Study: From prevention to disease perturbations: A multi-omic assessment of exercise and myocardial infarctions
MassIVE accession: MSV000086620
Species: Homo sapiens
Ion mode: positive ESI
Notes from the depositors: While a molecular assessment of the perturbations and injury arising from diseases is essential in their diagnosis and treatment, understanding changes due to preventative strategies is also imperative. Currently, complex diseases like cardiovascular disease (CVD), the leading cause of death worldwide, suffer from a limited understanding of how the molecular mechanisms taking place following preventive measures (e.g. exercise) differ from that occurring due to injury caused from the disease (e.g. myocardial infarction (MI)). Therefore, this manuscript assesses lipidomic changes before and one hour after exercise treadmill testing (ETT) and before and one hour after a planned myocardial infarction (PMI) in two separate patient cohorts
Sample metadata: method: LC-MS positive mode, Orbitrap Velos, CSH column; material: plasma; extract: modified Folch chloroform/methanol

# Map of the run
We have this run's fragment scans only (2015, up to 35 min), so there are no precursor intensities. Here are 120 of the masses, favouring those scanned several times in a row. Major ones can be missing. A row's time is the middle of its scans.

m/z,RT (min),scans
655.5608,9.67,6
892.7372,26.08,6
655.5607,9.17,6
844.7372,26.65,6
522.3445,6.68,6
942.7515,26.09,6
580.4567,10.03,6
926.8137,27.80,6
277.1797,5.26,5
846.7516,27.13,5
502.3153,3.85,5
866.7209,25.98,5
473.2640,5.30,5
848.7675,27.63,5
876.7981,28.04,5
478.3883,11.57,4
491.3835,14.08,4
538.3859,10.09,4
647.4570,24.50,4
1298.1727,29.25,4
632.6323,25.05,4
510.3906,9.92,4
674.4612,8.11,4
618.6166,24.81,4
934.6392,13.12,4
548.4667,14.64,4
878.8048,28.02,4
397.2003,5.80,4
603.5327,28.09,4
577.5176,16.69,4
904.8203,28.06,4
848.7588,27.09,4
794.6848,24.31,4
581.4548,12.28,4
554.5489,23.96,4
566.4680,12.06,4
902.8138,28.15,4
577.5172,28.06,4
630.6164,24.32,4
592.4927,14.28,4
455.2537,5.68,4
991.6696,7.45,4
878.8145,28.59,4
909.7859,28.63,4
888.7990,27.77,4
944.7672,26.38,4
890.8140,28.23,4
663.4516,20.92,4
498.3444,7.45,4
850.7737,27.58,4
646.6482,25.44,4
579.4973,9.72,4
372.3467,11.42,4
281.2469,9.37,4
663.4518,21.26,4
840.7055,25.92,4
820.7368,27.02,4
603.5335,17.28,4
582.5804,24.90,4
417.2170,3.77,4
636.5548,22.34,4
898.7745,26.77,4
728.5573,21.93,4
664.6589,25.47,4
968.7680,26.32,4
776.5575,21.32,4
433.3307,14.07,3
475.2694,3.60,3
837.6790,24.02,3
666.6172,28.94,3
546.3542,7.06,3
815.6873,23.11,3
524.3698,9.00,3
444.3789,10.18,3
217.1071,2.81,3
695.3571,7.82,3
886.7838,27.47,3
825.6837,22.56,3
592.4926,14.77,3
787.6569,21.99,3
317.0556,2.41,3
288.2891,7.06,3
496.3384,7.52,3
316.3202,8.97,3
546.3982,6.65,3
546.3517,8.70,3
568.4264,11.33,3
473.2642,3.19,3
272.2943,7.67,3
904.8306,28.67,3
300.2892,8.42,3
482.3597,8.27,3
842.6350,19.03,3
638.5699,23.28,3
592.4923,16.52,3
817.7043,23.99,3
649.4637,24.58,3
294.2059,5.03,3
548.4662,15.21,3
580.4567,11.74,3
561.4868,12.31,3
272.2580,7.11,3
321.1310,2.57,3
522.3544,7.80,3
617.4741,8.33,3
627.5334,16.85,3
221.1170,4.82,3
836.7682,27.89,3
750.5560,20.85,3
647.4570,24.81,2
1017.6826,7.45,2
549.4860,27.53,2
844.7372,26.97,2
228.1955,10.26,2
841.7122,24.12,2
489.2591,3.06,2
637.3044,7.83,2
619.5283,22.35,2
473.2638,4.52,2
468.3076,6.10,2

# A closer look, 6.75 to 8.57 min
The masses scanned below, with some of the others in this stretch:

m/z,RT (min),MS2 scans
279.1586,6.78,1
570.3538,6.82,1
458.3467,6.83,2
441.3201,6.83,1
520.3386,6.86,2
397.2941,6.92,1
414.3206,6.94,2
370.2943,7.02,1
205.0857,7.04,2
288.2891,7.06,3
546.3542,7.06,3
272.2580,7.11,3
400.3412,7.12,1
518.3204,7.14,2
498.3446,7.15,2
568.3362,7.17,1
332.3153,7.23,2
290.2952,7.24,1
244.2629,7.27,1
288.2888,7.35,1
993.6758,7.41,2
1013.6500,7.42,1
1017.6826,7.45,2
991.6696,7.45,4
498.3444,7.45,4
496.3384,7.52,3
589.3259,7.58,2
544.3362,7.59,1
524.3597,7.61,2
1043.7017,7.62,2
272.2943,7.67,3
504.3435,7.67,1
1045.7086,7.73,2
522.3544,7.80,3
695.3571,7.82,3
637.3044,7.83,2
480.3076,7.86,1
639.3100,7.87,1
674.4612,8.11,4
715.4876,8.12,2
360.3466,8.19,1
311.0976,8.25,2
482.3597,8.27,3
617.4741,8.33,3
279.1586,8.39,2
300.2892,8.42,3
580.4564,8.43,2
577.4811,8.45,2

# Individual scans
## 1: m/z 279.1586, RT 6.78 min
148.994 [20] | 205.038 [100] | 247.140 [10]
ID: Tentative composition C16H23O4+. Much of the strong signal is not assigned to this ion.

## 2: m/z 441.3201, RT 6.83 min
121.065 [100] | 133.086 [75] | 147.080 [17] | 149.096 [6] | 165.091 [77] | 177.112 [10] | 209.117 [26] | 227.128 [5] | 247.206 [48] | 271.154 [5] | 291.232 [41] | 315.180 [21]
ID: Tentatively CCCCCCCCCc1ccc(OCCOCCOCCOCCOCCO)cc1 or a related isomer (C25H44O6, [M+H]+). Likely class: Phenol ethers.
Possible structures for C25H44O6 [M+H]+ (probability): CCCCCCCCCc1ccc(OCCOCCOCCOCCOCCO)cc1, p=0.21 | CCCCCCC(C)(C)c1ccc(OCCOCCOCCOCCOCCO)cc1, p=0.09 | CCC(C)CCC(CC)c1ccc(OCCOCCOCCOCCOCCO)cc1, p=0.04 | other, p=0.66
Peak assignments: 121.065 C8H9O+ | 147.080 C10H11O+ | 149.096 C10H13O+ | 165.091 C10H13O2+ | 209.117 C12H17O3+ | 227.128 C12H19O4+ | 247.206 C17H27O+ (C8H18O5 lost) | 271.154 C14H23O5+ (C11H22O lost) | 291.232 C19H31O2+ (C6H14O4 lost) | 315.180 C16H27O6+ (C9H18 lost)

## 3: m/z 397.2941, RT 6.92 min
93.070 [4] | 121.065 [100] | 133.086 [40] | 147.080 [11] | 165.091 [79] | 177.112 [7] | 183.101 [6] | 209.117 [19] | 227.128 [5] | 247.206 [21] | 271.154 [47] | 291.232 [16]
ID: Tentatively nonoxynol 4, CCCCCCCCCc1ccc(OCCOCCOCCOCCO)cc1 or a related isomer (C23H40O5, [M+H]+).
Possible structures for C23H40O5 [M+H]+ (probability): nonoxynol 4, CCCCCCCCCc1ccc(OCCOCCOCCOCCO)cc1, p=0.08 | CCCCCCC(C)(C)c1ccc(OCCOCCOCCOCCO)cc1, p=0.06 | other, p=0.86
Peak assignments: 93.070 C7H9+ | 121.065 C8H9O+ | 147.080 C10H11O+ | 165.091 C10H13O2+ | 183.101 C10H15O3+ | 209.117 C12H17O3+ (C11H24O2 lost) | 227.128 C12H19O4+ (C11H22O lost) | 247.206 C17H27O+ (C6H14O4 lost) | 271.154 C14H23O5+ (C9H18 lost) | 291.232 C19H31O2+ (C4H10O3 lost)

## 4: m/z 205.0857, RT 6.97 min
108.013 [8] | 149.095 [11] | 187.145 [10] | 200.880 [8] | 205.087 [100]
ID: Tentative composition C12H13O3+. A better scan would help confirm this.

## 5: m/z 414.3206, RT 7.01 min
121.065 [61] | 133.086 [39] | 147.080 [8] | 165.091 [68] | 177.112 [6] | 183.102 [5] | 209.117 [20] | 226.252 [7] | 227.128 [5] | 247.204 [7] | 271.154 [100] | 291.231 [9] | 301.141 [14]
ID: Elutes with scan 3, and the two masses fit one molecule, C23H40O5, as [M+H]+ there and [M+NH4]+ here. That would make the ion C23H44NO5+.
Peak assignments: 121.065 C8H9O+ | 147.080 C10H11O+ | 165.091 C10H13O2+ | 183.102 C10H15O3+ | 209.117 C12H17O3+ | 226.252 C15H32N+ (C8H12O5 lost) | 227.128 C12H19O4+ (C11H25NO lost) | 271.154 C14H23O5+ (C9H21N lost)

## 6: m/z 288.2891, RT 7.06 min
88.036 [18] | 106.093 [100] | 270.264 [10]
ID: Composition C17H38NO2+; not identified further. Much of the strong signal is not assigned to this ion.

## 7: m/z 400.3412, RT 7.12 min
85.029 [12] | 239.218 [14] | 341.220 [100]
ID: Tentative composition C23H46NO4+. Much of the strong signal is not assigned to this ion.

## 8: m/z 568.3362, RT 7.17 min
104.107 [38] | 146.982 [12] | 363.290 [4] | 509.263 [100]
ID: Ion C28H52NNaO7P+, likely [M+Na]+ of C28H52NO7P; structure open. Likely class: Glycerophospholipids.
Peak assignments: 104.107 C5H14NO+ | 146.982 C2H5NaO4P+ | 363.290 C23H39O3+ | 509.263 C25H43NaO7P+ (C3H9N lost)

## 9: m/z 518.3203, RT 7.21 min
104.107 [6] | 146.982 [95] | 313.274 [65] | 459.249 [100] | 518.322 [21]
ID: A weak lead: LPC 16:0, C24H50NO7P, [M+Na]+.
Peak assignments: 104.107 C5H14NO+ | 146.982 C2H5NaO4P+ | 313.274 C19H37O3+ | 459.249 C21H41NaO7P+ (C3H9N lost) | 518.322 C24H50NNaO7P+ (precursor)

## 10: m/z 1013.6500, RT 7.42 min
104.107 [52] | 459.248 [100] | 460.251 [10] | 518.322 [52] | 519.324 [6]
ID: Composition C48H100N2NaO14P2+; not identified further. Likely class: Glycerophospholipids.
Peak assignments: 104.107 C5H14NO+

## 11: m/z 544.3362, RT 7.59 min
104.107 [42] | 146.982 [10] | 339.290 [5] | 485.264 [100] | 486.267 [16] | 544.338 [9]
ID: [M+Na]+ of LPC 18:1, C26H52NO7P; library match, given at the level the spectrum supports.
Peak assignments: 104.107 C5H14NO+ | 146.982 C2H5NaO4P+ | 339.290 C21H39O3+ | 485.264 C23H43NaO7P+ (C3H9N lost) | 544.338 C26H52NNaO7P+ (precursor)

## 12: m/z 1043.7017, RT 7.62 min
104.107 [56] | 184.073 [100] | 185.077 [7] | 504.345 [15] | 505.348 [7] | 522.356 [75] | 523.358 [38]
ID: Appears at about the same time as scan 11, and the two masses fit one molecule, C26H52NO7P, as [M+Na]+ there and [2M+H]+ here. So this ion is probably C52H105N2O14P2+.
Peak assignments: 104.107 C5H14NO+ | 184.073 C5H15NO4P+

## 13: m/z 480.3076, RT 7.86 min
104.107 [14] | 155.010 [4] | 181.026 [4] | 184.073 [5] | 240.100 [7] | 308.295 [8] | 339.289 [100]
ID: [M+H]+ of LPE 18:1, C23H46NO7P (rule-based lipid annotation).
Peak assignments: 155.010 C3H8O5P+ | 181.026 C5H10O5P+ | 240.100 C8H19NO5P+ | 308.295 C20H38NO+ (C3H9O6P lost) | 339.289 C21H39O3+ (C2H8NO4P lost)

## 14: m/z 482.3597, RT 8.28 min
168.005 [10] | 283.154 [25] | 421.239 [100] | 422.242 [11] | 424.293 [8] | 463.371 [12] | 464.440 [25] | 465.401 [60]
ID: Composition C24H53NO6P+; not identified further. A better scan would help confirm this. Much of the strong signal is not assigned to this ion.

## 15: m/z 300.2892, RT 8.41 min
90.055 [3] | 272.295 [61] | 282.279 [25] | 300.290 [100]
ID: Ion C18H38NO2+, likely [M+H]+ of C18H37NO2; structure open.
Peak assignments: 90.055 C3H8NO2+ | 272.295 C17H38NO+ (CO lost) | 282.279 C18H36NO+ (H2O lost) | 300.290 C18H38NO2+ (precursor)

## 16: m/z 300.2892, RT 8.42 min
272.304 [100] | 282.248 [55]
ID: Composition C18H38NO2+; not identified further. Much of the strong signal is not assigned to this ion.

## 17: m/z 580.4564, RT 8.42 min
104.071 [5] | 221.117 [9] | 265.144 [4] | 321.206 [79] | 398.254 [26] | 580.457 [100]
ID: Candidate ion formulas, none certain: C34H62NO6+ 0.85. If C34H62NO6+: fragment formulas: 398.254 C21H36NO6+, 321.206 C19H29O4+, 265.144 C15H21O4+, 221.117 C13H17O3+.

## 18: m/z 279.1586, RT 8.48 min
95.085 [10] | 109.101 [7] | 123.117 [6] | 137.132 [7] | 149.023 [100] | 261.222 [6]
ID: Ion C16H23O4+, likely [M+H]+ of C16H22O4; structure open. Likely class: Benzene and substituted derivatives.
Peak assignments: 95.085 C7H11+ (C9H12O4 lost) | 109.101 C8H13+ (C8H10O4 lost) | 123.117 C9H15+ (C7H8O4 lost) | 137.132 C10H17+ (C6H6O4 lost) | 149.023 C8H5O3+ (C8H18O lost)

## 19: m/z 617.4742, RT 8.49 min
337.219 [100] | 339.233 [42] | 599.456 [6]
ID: Tentative composition C36H66NaO6+. A better scan would help confirm this.

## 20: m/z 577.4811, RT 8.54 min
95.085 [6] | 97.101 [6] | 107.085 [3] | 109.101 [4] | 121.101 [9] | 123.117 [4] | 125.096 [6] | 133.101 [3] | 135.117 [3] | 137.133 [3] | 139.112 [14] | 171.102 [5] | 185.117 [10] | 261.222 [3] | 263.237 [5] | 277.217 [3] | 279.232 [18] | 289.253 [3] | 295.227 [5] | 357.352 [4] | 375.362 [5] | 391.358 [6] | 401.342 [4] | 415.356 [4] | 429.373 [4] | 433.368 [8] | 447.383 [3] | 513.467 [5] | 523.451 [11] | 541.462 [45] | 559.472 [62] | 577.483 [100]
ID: Composition C36H65O5+; not identified further.
Peak assignments: 95.085 C7H11+ | 97.101 C7H13+ | 107.085 C8H11+ | 109.101 C8H13+ | 121.101 C9H13+ | 123.117 C9H15+ | 125.096 C8H13O+ | 133.101 C10H13+ | 135.117 C10H15+ | 137.133 C10H17+ | 139.112 C9H15O+ | 171.102 C9H15O3+ | 185.117 C10H17O3+ | 261.222 C18H29O+ | 263.237 C18H31O+ | 277.217 C18H29O2+ | 279.232 C18H31O2+ | 289.253 C20H33O+ | 295.227 C18H31O3+ | 357.352 C26H45+ | 375.362 C26H47O+ | 391.358 C26H47O2+ (C10H18O3 lost) | 401.342 C27H45O2+ (C9H20O3 lost) | 415.356 C28H47O2+ (C8H18O3 lost) | 429.373 C29H49O2+ (C7H16O3 lost) | 433.368 C28H49O3+ (C8H16O2 lost) | 447.383 C29H51O3+ (C7H14O2 lost) | 513.467 C35H61O2+ (CH2O2 + H2O lost) | 523.451 C36H59O2+ (3 H2O lost) | 541.462 C36H61O3+ (2 H2O lost) | 559.472 C36H63O4+ (H2O lost) | 577.483 C36H65O5+ (precursor)

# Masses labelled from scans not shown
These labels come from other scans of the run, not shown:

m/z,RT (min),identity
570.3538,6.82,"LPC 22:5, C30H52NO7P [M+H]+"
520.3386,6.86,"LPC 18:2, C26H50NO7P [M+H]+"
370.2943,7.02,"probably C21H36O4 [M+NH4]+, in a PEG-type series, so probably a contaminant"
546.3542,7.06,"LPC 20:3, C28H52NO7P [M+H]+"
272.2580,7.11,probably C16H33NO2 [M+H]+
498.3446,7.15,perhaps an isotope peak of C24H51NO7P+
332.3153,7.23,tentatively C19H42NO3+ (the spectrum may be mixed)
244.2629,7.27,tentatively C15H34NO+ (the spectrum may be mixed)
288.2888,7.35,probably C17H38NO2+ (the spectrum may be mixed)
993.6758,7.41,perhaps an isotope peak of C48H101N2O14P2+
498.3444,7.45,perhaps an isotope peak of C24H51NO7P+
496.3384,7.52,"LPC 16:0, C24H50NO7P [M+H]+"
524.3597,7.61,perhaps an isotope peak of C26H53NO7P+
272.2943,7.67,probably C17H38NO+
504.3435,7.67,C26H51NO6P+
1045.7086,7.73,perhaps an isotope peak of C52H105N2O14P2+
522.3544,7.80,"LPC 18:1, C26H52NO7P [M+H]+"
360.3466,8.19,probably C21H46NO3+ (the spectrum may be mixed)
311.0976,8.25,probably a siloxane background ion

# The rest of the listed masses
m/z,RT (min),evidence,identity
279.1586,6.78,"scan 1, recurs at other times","tentatively C16H23O4+ (the spectrum may be mixed) (perhaps background, or a peak's tail)"
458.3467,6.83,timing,"probably [M+NH4]+ of the molecule that gives 441.3201 (tentatively CCCCCCCCCc1ccc(OCCOCCOCCOCCOCCO)cc1 or an isomer), usually a lab contaminant"
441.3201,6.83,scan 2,"tentatively CCCCCCCCCc1ccc(OCCOCCOCCOCCOCCO)cc1 or an isomer, C25H44O6 [M+H]+, usually a lab contaminant"
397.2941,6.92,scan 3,"tentatively nonoxynol 4 or an isomer, C23H40O5 [M+H]+, usually a lab contaminant"
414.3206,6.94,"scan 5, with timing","probably [M+NH4]+ of the molecule that gives 397.2941 (tentatively nonoxynol 4 or an isomer), usually a lab contaminant"
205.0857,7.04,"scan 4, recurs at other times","tentatively C12H13O3+ (perhaps background, or a peak's tail)"
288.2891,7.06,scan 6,probably C17H38NO2+ (the spectrum may be mixed)
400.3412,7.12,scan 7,tentatively C23H46NO4+ (the spectrum may be mixed)
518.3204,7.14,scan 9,"tentatively LPC 16:0, C24H50NO7P [M+Na]+"
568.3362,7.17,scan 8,probably C28H52NO7P [M+Na]+
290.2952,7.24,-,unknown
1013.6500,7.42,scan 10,C48H100N2NaO14P2+
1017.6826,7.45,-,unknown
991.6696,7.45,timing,probably [2M+H]+ of the molecule that gives 496.3384 (LPC 16:0)
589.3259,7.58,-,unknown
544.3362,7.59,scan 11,"putatively LPC 18:1, C26H52NO7P [M+Na]+"
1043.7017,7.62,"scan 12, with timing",probably [2M+H]+ of the molecule that gives 544.3362 (putatively LPC 18:1)
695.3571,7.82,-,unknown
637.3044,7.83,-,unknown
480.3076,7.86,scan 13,"LPE 18:1, C23H46NO7P [M+H]+"
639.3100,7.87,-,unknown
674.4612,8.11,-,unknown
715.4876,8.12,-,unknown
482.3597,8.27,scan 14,probably C24H53NO6P+ (the spectrum may be mixed)
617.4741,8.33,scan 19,tentatively C36H66NaO6+
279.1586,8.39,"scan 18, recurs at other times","probably C16H22O4 [M+H]+ (perhaps background, or a peak's tail)"
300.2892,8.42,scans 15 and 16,probably C18H37NO2 [M+H]+
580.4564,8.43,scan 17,unknown
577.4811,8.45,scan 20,C36H65O5+

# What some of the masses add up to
- At 6.83 min, 2 masses probably come from one molecule, tentatively CCCCCCCCCc1ccc(OCCOCCOCCOCCOCCO)cc1 or an isomer (C25H44O6), usually a lab contaminant: 441.3201 [M+H]+ and 458.3467 [M+NH4]+.
- At 6.92 min, 2 masses probably come from one molecule, tentatively nonoxynol 4 or an isomer (C23H40O5), usually a lab contaminant: 397.2941 [M+H]+ and 414.3206 [M+NH4]+.
- At 7.52 min, 2 masses probably come from one molecule, LPC 16:0 (C24H50NO7P): 496.3384 [M+H]+ and 991.6696 [2M+H]+.
- At 7.59 min, 2 masses probably come from one molecule, putatively LPC 18:1 (C26H52NO7P): 544.3362 [M+Na]+ and 1043.7017 [2M+H]+.